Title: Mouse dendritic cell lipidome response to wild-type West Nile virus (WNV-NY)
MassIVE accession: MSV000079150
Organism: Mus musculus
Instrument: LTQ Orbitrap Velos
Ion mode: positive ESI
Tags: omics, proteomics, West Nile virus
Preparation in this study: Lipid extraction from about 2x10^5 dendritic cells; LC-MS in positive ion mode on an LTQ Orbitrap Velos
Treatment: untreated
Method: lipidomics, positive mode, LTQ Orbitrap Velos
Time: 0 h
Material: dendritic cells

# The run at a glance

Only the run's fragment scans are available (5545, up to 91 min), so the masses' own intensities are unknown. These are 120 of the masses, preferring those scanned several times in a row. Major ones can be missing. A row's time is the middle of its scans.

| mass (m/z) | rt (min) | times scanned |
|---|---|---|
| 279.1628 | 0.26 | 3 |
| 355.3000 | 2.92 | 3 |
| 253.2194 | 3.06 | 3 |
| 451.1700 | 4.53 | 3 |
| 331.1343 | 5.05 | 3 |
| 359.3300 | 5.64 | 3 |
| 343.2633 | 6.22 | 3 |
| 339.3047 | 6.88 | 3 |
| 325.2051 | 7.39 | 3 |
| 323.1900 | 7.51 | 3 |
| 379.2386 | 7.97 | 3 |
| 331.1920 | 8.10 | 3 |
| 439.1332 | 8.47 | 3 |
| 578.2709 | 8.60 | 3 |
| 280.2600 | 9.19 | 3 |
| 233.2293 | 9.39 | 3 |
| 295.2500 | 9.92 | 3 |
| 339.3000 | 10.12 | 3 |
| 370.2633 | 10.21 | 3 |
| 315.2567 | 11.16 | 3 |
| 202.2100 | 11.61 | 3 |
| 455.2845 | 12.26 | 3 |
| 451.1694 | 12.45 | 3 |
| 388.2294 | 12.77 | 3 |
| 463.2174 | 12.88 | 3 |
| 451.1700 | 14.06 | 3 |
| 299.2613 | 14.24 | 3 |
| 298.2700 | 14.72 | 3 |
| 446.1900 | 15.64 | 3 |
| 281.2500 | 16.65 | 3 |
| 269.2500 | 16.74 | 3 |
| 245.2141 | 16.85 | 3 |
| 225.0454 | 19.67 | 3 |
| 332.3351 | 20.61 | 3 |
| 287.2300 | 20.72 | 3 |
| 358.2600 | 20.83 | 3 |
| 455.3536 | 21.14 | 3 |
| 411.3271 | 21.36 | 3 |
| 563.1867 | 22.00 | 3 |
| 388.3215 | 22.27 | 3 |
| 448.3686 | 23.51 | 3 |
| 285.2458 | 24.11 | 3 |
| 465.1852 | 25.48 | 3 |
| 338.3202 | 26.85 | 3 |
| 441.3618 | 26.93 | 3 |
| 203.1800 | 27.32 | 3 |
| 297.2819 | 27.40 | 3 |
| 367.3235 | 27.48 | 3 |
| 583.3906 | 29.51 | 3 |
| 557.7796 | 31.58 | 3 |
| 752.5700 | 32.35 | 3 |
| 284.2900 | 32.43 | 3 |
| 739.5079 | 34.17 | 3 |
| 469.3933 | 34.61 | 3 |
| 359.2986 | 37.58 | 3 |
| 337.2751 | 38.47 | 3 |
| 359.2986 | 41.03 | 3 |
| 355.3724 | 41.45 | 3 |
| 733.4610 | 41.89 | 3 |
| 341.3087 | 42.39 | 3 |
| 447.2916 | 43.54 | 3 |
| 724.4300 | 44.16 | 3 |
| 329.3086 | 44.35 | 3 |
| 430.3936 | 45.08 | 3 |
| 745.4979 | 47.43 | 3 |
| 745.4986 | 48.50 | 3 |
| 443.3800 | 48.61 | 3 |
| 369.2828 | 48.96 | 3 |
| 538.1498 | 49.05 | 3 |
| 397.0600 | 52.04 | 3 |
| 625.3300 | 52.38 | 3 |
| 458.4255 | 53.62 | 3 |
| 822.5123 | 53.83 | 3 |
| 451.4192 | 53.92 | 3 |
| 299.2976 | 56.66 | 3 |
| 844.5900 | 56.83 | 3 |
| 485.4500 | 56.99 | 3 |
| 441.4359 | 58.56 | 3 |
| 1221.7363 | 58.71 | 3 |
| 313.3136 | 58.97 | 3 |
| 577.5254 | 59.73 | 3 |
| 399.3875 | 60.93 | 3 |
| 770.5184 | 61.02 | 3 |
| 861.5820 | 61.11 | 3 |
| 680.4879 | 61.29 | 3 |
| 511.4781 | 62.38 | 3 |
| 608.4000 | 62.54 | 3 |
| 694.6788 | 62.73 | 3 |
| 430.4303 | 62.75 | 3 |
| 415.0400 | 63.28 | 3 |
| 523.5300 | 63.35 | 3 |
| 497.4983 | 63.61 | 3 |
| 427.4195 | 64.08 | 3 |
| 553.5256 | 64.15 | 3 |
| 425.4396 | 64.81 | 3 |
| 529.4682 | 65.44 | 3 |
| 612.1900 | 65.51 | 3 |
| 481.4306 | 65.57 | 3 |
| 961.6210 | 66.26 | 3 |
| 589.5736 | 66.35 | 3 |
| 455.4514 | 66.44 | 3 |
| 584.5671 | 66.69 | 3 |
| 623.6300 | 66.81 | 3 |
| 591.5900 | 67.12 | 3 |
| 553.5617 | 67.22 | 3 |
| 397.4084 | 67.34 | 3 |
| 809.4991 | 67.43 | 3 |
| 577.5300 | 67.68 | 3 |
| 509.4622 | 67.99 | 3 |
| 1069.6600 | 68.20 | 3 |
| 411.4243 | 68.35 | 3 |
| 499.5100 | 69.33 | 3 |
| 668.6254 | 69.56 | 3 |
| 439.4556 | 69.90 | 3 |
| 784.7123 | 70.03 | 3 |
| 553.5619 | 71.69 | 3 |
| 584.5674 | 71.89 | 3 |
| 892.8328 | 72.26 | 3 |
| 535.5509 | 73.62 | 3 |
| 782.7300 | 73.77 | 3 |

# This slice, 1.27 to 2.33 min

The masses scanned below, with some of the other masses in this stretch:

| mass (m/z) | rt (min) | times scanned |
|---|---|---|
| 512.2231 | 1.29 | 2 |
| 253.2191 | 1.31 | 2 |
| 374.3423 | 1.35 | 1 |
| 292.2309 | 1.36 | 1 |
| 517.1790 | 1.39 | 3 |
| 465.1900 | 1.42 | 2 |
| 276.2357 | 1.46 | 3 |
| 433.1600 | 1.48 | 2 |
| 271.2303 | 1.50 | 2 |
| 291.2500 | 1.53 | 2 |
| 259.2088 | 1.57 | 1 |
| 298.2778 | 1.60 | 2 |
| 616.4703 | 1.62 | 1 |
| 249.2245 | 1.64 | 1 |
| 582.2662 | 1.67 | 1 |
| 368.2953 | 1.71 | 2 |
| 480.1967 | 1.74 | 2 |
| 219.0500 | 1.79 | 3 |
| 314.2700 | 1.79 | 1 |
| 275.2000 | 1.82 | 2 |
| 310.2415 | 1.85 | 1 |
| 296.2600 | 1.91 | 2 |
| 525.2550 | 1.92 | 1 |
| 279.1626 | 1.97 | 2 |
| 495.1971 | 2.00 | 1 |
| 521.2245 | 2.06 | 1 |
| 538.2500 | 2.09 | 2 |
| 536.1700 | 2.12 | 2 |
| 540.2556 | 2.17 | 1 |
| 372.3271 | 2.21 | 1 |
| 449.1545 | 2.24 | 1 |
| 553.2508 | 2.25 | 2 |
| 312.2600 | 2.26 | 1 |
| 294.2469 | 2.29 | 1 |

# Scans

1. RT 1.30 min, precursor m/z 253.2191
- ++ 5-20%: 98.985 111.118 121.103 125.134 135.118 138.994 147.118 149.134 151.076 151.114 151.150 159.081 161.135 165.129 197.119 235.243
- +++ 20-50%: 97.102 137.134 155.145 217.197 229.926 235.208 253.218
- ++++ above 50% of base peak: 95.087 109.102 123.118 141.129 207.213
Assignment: Ion formula probably C16H29O2+. (p = 0.56).
Peak formulas, by exact mass:
95.087 C7H11+ (C9H18O2 lost)
97.102 C7H13+ (C9H16O2 lost)
109.102 C8H13+ (C8H16O2 lost)
111.118 C8H15+ (C8H14O2 lost)
121.103 C9H13+ (C7H16O2 lost)
123.118 C9H15+ (C7H14O2 lost)
125.134 C9H17+ (C7H12O2 lost)
135.118 C10H15+ (C6H14O2 lost)
137.134 C10H17+ (C6H12O2 lost)
141.129 C9H17O+ (C7H12O lost)
149.134 C11H17+ (C5H12O2 lost)
151.114 C10H15O+ (C6H14O lost)
151.150 C11H19+ (C5H10O2 lost)
155.145 C10H19O+ (C6H10O lost)
165.129 C11H17O+ (C5H12O lost)
207.213 C15H27+ (CH2O2 lost)
217.197 C16H25+ (2 H2O lost)
235.208 C16H27O+ (H2O lost)
253.218 C16H29O2+ (precursor)

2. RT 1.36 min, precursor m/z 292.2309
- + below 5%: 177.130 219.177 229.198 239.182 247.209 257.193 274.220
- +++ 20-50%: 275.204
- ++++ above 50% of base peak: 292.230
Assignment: Ion formula C18H30NO2+; adduct and structure open. (p = 1.00).
Peak formulas, by exact mass:
257.193 C18H25O+ (H2O + NH3 lost)
274.220 C18H28NO+ (H2O lost)
275.204 C18H27O2+ (NH3 lost)
292.230 C18H30NO2+ (precursor)

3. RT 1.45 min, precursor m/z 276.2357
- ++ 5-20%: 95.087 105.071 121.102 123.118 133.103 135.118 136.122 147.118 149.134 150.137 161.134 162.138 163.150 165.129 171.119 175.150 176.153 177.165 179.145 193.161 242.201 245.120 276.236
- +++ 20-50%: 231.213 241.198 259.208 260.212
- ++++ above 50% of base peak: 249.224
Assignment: Ion formula C18H30NO+; adduct and structure open. This scan alone may not settle the call. (p = 0.91).
Peak formulas, by exact mass:
95.087 C7H11+ (C11H19NO lost)
105.071 C8H9+ (C10H21NO lost)
121.102 C9H13+ (C9H17NO lost)
123.118 C9H15+ (C9H15NO lost)
133.103 C10H13+ (C8H17NO lost)
135.118 C10H15+ (C8H15NO lost)
147.118 C11H15+ (C7H15NO lost)
149.134 C11H17+ (C7H13NO lost)
161.134 C12H17+ (C6H13NO lost)
163.150 C12H19+ (C6H11NO lost)
165.129 C11H17O+ (C7H13N lost)
175.150 C13H19+ (C5H11NO lost)
177.165 C13H21+ (C5H9NO lost)
179.145 C12H19O+ (C6H11N lost)
193.161 C13H21O+ (C5H9N lost)
231.213 C17H27+ (CH3NO lost)
241.198 C18H25+ (H2O + NH3 lost)
249.224 C17H29O+ (HCN lost)
259.208 C18H27O+ (NH3 lost)
276.236 C18H30NO+ (precursor)

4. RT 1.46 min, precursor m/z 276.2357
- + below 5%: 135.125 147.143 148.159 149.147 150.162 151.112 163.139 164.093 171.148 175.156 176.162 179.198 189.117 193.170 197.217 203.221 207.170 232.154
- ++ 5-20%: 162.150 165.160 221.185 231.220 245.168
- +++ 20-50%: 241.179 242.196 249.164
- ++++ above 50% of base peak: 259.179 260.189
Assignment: Ion formula probably C18H30NO+. This scan alone may not settle the call. Much of the strong signal is not assigned to this ion.

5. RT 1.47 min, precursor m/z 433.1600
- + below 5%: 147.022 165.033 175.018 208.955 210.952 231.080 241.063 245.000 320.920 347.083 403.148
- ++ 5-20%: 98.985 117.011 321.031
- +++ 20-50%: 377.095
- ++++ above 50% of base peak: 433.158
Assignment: Ion formula probably C19H31O7P2+. (p = 0.54).
Candidates for C19H30O7P2 [M+H]+, with the chance of each:
CC(C)(C)c1ccc(OP2(=O)OCC3(COP(=O)(O)C3)CO2)c(C(C)(C)C)c1 (in silico), p=0.16
other, p=0.84
Peak formulas, by exact mass:
98.985 H4O4P+
147.022 C5H8O3P+
165.033 C5H10O4P+
321.031 C11H15O7P2+ (C8H16 lost)
347.083 C14H21O6P2+ (C5H10O lost)
377.095 C15H23O7P2+ (C4H8 lost)
433.158 C19H31O7P2+ (precursor)

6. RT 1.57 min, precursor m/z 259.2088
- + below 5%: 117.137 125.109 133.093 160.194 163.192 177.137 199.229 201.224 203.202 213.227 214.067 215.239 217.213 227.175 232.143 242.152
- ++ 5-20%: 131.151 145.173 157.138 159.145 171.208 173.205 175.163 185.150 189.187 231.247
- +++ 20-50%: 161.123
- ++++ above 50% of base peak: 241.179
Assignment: Ion formula probably C18H27O+. This ion alone may not settle the call. Much of the strong signal is not assigned to this ion.

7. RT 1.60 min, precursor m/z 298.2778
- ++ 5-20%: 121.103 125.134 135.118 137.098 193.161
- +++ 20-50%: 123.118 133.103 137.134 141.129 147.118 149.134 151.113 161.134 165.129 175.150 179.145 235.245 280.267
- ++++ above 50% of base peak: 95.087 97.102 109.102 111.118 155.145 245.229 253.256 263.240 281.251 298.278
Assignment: Ion formula C18H36NO2+; adduct and structure open. (p = 0.98).
Candidates for C18H35NO2 [M+H]+, with the chance of each:
10-oxooctadecanamide, CCCCCCCCC(=O)CCCCCCCCC(N)=O, p=0.25
8-(3-octyloxiran-2-yl)octanamide, CCCCCCCCC1OC1CCCCCCCC(N)=O, p=0.08
other, p=0.67
Peak formulas, by exact mass:
95.087 C7H11+
97.102 C7H13+
109.102 C8H13+ (C10H23NO2 lost)
111.118 C8H15+ (C10H21NO2 lost)
121.103 C9H13+
123.118 C9H15+ (C9H21NO2 lost)
125.134 C9H17+ (C9H19NO2 lost)
133.103 C10H13+
135.118 C10H15+
137.098 C9H13O+
137.134 C10H17+ (C8H19NO2 lost)
141.129 C9H17O+ (C9H19NO lost)
147.118 C11H15+
149.134 C11H17+
151.113 C10H15O+
155.145 C10H19O+ (C8H17NO lost)
161.134 C12H17+
235.245 C17H31+ (CH5NO2 lost)
245.229 C18H29+ (2 H2O + NH3 lost)
253.256 C17H33O+ (CH3NO lost)
263.240 C18H31O+ (H2O + NH3 lost)
280.267 C18H34NO+ (H2O lost)
281.251 C18H33O2+ (NH3 lost)
298.278 C18H36NO2+ (precursor)

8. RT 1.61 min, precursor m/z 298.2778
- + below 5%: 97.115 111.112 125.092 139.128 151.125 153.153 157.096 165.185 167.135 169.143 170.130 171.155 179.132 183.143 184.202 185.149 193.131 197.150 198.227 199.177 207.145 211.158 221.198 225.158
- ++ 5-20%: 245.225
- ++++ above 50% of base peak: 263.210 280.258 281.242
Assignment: Ion formula C18H36NO2+; adduct and structure open. This scan alone may not settle the call. Much of the strong signal is not assigned to this ion.

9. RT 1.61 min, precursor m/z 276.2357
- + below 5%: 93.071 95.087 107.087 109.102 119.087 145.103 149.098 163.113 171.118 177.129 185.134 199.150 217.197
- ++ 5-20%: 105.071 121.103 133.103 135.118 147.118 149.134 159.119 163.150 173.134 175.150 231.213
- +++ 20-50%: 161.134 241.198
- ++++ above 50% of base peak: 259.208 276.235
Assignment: Ion formula C18H30NO+; adduct and structure open. (p = 0.98).
Peak formulas, by exact mass:
93.071 C7H9+ (C11H21NO lost)
95.087 C7H11+ (C11H19NO lost)
105.071 C8H9+ (C10H21NO lost)
107.087 C8H11+ (C10H19NO lost)
109.102 C8H13+ (C10H17NO lost)
119.087 C9H11+ (C9H19NO lost)
121.103 C9H13+ (C9H17NO lost)
133.103 C10H13+ (C8H17NO lost)
135.118 C10H15+ (C8H15NO lost)
145.103 C11H13+ (C7H17NO lost)
147.118 C11H15+ (C7H15NO lost)
149.134 C11H17+ (C7H13NO lost)
159.119 C12H15+ (C6H15NO lost)
161.134 C12H17+ (C6H13NO lost)
163.113 C11H15O+ (C7H15N lost)
163.150 C12H19+ (C6H11NO lost)
173.134 C13H17+ (C5H13NO lost)
175.150 C13H19+ (C5H11NO lost)
177.129 C12H17O+ (C6H13N lost)
199.150 C15H19+
217.197 C16H25+ (C2H5NO lost)
231.213 C17H27+ (CH3NO lost)
241.198 C18H25+ (H2O + NH3 lost)
259.208 C18H27O+ (NH3 lost)
276.235 C18H30NO+ (precursor)

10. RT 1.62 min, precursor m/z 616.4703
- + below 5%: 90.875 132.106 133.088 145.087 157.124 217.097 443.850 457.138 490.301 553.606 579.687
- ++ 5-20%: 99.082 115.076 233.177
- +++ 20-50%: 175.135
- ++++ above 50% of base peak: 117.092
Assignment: [M+NH4]+ of C30H62O11: PPG (10), CC(O)COC(C)COC(C)COC(C)COC(C)COC(C)COC(C)COC(C)COC(C)COC(C)CO, or an isomer much like it. (p = 0.93).
Candidates for C30H62O11 [M+NH4]+, with the chance of each:
PPG (10), CC(O)COC(C)COC(C)COC(C)COC(C)COC(C)COC(C)COC(C)COC(C)COC(C)CO, p=0.24
CC(O)COC(C)COC(C)COC(C)COC(C)COCC(C)OCC(C)OCC(C)OCC(C)OCC(C)O, p=0.10
other, p=0.66
Peak formulas, by exact mass:
99.082 C6H11O+
115.076 C6H11O2+
117.092 C6H13O2+
175.135 C9H19O3+
233.177 C12H25O4+

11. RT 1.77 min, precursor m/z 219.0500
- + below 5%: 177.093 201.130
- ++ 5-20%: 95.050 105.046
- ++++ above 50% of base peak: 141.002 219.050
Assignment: C12H11O2S+; most likely C12H10O2S as [M+H]+. No structure assigned. (p = 0.98). Class: Benzene and substituted derivatives.
Candidates for C12H10O2S [M+H]+, with the chance of each:
Diphenylsulfone, O=S(=O)(c1ccccc1)c1ccccc1, p=0.44
other, p=0.56
Peak formulas, by exact mass:
95.050 C6H7O+ (C6H4OS lost)
141.002 C6H5O2S+ (C6H6 lost)
219.050 C12H11O2S+ (precursor)

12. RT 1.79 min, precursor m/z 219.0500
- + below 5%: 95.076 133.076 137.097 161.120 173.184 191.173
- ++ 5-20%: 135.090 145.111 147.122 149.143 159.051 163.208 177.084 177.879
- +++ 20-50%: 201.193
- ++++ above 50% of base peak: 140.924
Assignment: Ion formula C12H11O2S+; adduct and structure open. This scan alone may not settle the call. Much of the strong signal is not assigned to this ion.

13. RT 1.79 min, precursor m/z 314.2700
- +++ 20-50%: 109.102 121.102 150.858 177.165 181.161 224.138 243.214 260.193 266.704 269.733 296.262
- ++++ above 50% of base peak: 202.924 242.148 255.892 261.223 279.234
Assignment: Ion formula C18H36NO3+; adduct and structure open.

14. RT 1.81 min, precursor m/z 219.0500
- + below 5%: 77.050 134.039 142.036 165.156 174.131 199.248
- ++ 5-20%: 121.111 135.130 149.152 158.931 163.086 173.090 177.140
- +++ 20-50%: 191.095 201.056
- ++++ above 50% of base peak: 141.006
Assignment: Ion formula C12H11O2S+; adduct and structure open. This scan alone may not settle the call. Much of the strong signal is not assigned to this ion.

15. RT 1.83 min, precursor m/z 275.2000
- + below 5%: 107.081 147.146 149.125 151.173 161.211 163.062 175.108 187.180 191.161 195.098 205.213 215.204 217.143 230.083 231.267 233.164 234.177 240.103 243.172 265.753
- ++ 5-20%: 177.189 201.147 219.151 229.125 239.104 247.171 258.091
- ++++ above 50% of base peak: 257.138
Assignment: Ion formula C18H27O2+; adduct and structure open. May be an in-source fragment. Much of the strong signal is not assigned to this ion.

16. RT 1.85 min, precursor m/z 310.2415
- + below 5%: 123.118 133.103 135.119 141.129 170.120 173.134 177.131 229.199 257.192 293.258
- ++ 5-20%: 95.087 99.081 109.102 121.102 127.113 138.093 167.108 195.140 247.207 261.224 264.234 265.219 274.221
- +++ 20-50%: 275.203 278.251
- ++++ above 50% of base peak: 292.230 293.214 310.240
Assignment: Ion formula C18H32NO3+; adduct and structure open. (p = 0.98).
Peak formulas, by exact mass:
95.087 C7H11+
99.081 C6H11O+
109.102 C8H13+
121.102 C9H13+ (C9H19NO3 lost)
127.113 C8H15O+ (C10H17NO2 lost)
133.103 C10H13+ (C8H19NO3 lost)
135.119 C10H15+ (C8H17NO3 lost)
138.093 C8H12NO+ (C10H20O2 lost)
141.129 C9H17O+ (C9H15NO2 lost)
167.108 C10H15O2+ (C8H17NO lost)
170.120 C9H16NO2+ (C9H16O lost)
177.131 C12H17O+ (C6H15NO2 lost)
195.140 C12H19O2+ (C6H13NO lost)
247.207 C17H27O+ (CH5NO2 lost)
257.192 C18H25O+ (2 H2O + NH3 lost)
264.234 C17H30NO+ (CH2O2 lost)
265.219 C17H29O2+ (CH3NO lost)
274.221 C18H28NO+ (2 H2O lost)
275.203 C18H27O2+ (H2O + NH3 lost)
292.230 C18H30NO2+ (H2O lost)
293.214 C18H29O3+ (NH3 lost)
310.240 C18H32NO3+ (precursor)

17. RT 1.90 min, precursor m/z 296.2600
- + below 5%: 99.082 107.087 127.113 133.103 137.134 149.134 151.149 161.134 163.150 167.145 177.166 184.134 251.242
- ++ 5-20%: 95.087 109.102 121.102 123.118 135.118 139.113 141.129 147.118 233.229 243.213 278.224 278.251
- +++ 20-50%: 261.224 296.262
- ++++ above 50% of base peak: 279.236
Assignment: Ion formula probably C18H34NO2+. (p = 0.83).
Peak formulas, by exact mass:
95.087 C7H11+
109.102 C8H13+ (C10H21NO2 lost)
121.102 C9H13+ (C9H21NO2 lost)
123.118 C9H15+ (C9H19NO2 lost)
135.118 C10H15+ (C8H19NO2 lost)
139.113 C9H15O+ (C9H19NO lost)
141.129 C9H17O+ (C9H17NO lost)
147.118 C11H15+
233.229 C17H29+ (CH5NO2 lost)
243.213 C18H27+ (2 H2O + NH3 lost)
251.242 C17H31O+ (CH3NO lost)
261.224 C18H29O+ (H2O + NH3 lost)
278.251 C18H32NO+ (H2O lost)
279.236 C18H31O2+ (NH3 lost)
296.262 C18H34NO2+ (precursor)

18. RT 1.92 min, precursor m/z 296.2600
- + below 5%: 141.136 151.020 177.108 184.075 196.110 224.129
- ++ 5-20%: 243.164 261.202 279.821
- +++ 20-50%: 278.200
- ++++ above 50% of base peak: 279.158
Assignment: Ion formula probably C18H34NO2+. This scan alone may not settle the call. Much of the strong signal is not assigned to this ion.

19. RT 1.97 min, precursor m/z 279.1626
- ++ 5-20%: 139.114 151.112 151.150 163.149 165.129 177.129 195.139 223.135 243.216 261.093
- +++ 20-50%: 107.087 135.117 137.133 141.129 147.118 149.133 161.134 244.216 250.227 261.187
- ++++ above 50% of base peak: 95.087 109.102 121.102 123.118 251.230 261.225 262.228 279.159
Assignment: Ion formula probably C16H23O4+. This scan alone may not settle the call. (p = 0.75).
Peak formulas, by exact mass:
95.087 C7H11+ (C9H12O4 lost)
107.087 C8H11+ (C8H12O4 lost)
109.102 C8H13+ (C8H10O4 lost)
121.102 C9H13+ (C7H10O4 lost)
123.118 C9H15+ (C7H8O4 lost)
135.117 C10H15+ (C6H8O4 lost)
137.133 C10H17+ (C6H6O4 lost)
139.114 C9H15O+ (C7H8O3 lost)
141.129 C9H17O+ (C7H6O3 lost)
147.118 C11H15+ (C5H8O4 lost)
149.133 C11H17+ (C5H6O4 lost)
151.112 C10H15O+ (C6H8O3 lost)
151.150 C11H19+ (C5H4O4 lost)
161.134 C12H17+ (C4H6O4 lost)
163.149 C12H19+ (C4H4O4 lost)
165.129 C11H17O+ (C5H6O3 lost)
177.129 C12H17O+ (C4H6O3 lost)
195.139 C12H19O2+ (C4H4O2 lost)
223.135 C13H19O3+ (C3H4O lost)
279.159 C16H23O4+ (precursor)

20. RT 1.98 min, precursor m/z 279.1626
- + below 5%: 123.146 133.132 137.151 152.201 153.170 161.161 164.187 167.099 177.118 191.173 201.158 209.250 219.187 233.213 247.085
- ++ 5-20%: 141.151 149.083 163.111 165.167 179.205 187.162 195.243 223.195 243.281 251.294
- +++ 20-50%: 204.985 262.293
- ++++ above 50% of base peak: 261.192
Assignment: Ion formula probably C16H23O4+. This scan alone may not settle the call. Much of the strong signal is not assigned to this ion.

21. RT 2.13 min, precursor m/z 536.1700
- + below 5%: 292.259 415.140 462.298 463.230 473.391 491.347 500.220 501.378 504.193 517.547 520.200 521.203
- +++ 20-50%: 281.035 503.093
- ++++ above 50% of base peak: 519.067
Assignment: Likely siloxane background ion. This scan alone may not settle the call. (p = 0.93)

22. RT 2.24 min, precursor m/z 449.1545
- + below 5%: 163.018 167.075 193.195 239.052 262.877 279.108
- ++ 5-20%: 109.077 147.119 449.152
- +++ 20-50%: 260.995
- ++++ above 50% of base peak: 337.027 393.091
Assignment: C19H31O8P2+; most likely C19H30O8P2 as [M+H]+. No structure assigned. (p = 0.72).
Candidates for C19H30O8P2 [M+H]+, with the chance of each:
CC(C)(C)c1ccc(OP2(=O)OCC3(COP(=O)(O)OC3)CO2)c(C(C)(C)C)c1, p=0.32
other, p=0.68
Peak formulas, by exact mass:
147.119 C11H15+
260.995 C5H11O8P2+ (C14H20 lost)
337.027 C11H15O8P2+ (C8H16 lost)
393.091 C15H23O8P2+ (C4H8 lost)
449.152 C19H31O8P2+ (precursor)

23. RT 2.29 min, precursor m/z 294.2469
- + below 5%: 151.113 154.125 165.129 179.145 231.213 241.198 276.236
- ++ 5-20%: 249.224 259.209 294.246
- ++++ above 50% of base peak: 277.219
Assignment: Ion formula probably C18H32NO2+. (p = 0.80).
Peak formulas, by exact mass:
249.224 C17H29O+ (CH3NO lost)
259.209 C18H27O+ (H2O + NH3 lost)
277.219 C18H29O2+ (NH3 lost)
294.246 C18H32NO2+ (precursor)

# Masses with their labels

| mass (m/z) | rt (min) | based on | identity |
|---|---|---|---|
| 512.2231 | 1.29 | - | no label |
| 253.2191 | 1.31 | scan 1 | tentatively C16H29O2+ |
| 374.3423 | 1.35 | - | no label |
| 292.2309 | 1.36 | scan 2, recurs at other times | C18H30NO2+ (perhaps background, or a peak's tail) |
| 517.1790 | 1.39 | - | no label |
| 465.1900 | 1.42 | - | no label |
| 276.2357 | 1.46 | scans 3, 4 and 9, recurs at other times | probably C18H30NO+ (perhaps background, or a peak's tail) |
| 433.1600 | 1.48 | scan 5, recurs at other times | tentatively C19H31O7P2+ (perhaps background, or a peak's tail) |
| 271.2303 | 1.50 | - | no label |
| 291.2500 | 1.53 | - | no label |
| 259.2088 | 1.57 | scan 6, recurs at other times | tentatively C18H27O+ (the spectrum may be mixed) (perhaps background, or a peak's tail) |
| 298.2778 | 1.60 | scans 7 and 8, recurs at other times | C18H36NO2+ (perhaps background, or a peak's tail) |
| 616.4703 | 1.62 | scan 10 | PPG (10) or an isomer, C30H62O11 [M+NH4]+, usually a lab contaminant |
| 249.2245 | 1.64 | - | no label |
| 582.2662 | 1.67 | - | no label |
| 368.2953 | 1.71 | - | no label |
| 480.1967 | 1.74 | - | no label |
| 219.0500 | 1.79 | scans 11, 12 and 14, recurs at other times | probably C12H10O2S [M+H]+ (perhaps background, or a peak's tail) |
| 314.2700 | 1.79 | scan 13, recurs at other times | probably C18H36NO3+ (perhaps background, or a peak's tail) |
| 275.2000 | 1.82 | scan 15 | probably C18H27O2+ (the spectrum may be mixed) |
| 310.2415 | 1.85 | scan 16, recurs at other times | C18H32NO3+ (perhaps background, or a peak's tail) |
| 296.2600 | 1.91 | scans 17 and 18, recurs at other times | tentatively C18H34NO2+ (perhaps background, or a peak's tail) |
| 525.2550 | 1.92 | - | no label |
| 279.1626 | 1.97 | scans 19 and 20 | tentatively C16H23O4+ |
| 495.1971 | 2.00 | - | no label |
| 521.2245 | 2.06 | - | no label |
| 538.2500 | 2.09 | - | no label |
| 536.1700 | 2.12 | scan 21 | probably a siloxane background ion |
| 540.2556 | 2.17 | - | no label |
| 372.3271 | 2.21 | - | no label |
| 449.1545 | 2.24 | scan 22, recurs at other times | probably C19H30O8P2 [M+H]+ (perhaps background, or a peak's tail) |
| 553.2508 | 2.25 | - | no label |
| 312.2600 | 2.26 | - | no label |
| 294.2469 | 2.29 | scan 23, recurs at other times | tentatively C18H32NO2+ (perhaps background, or a peak's tail) |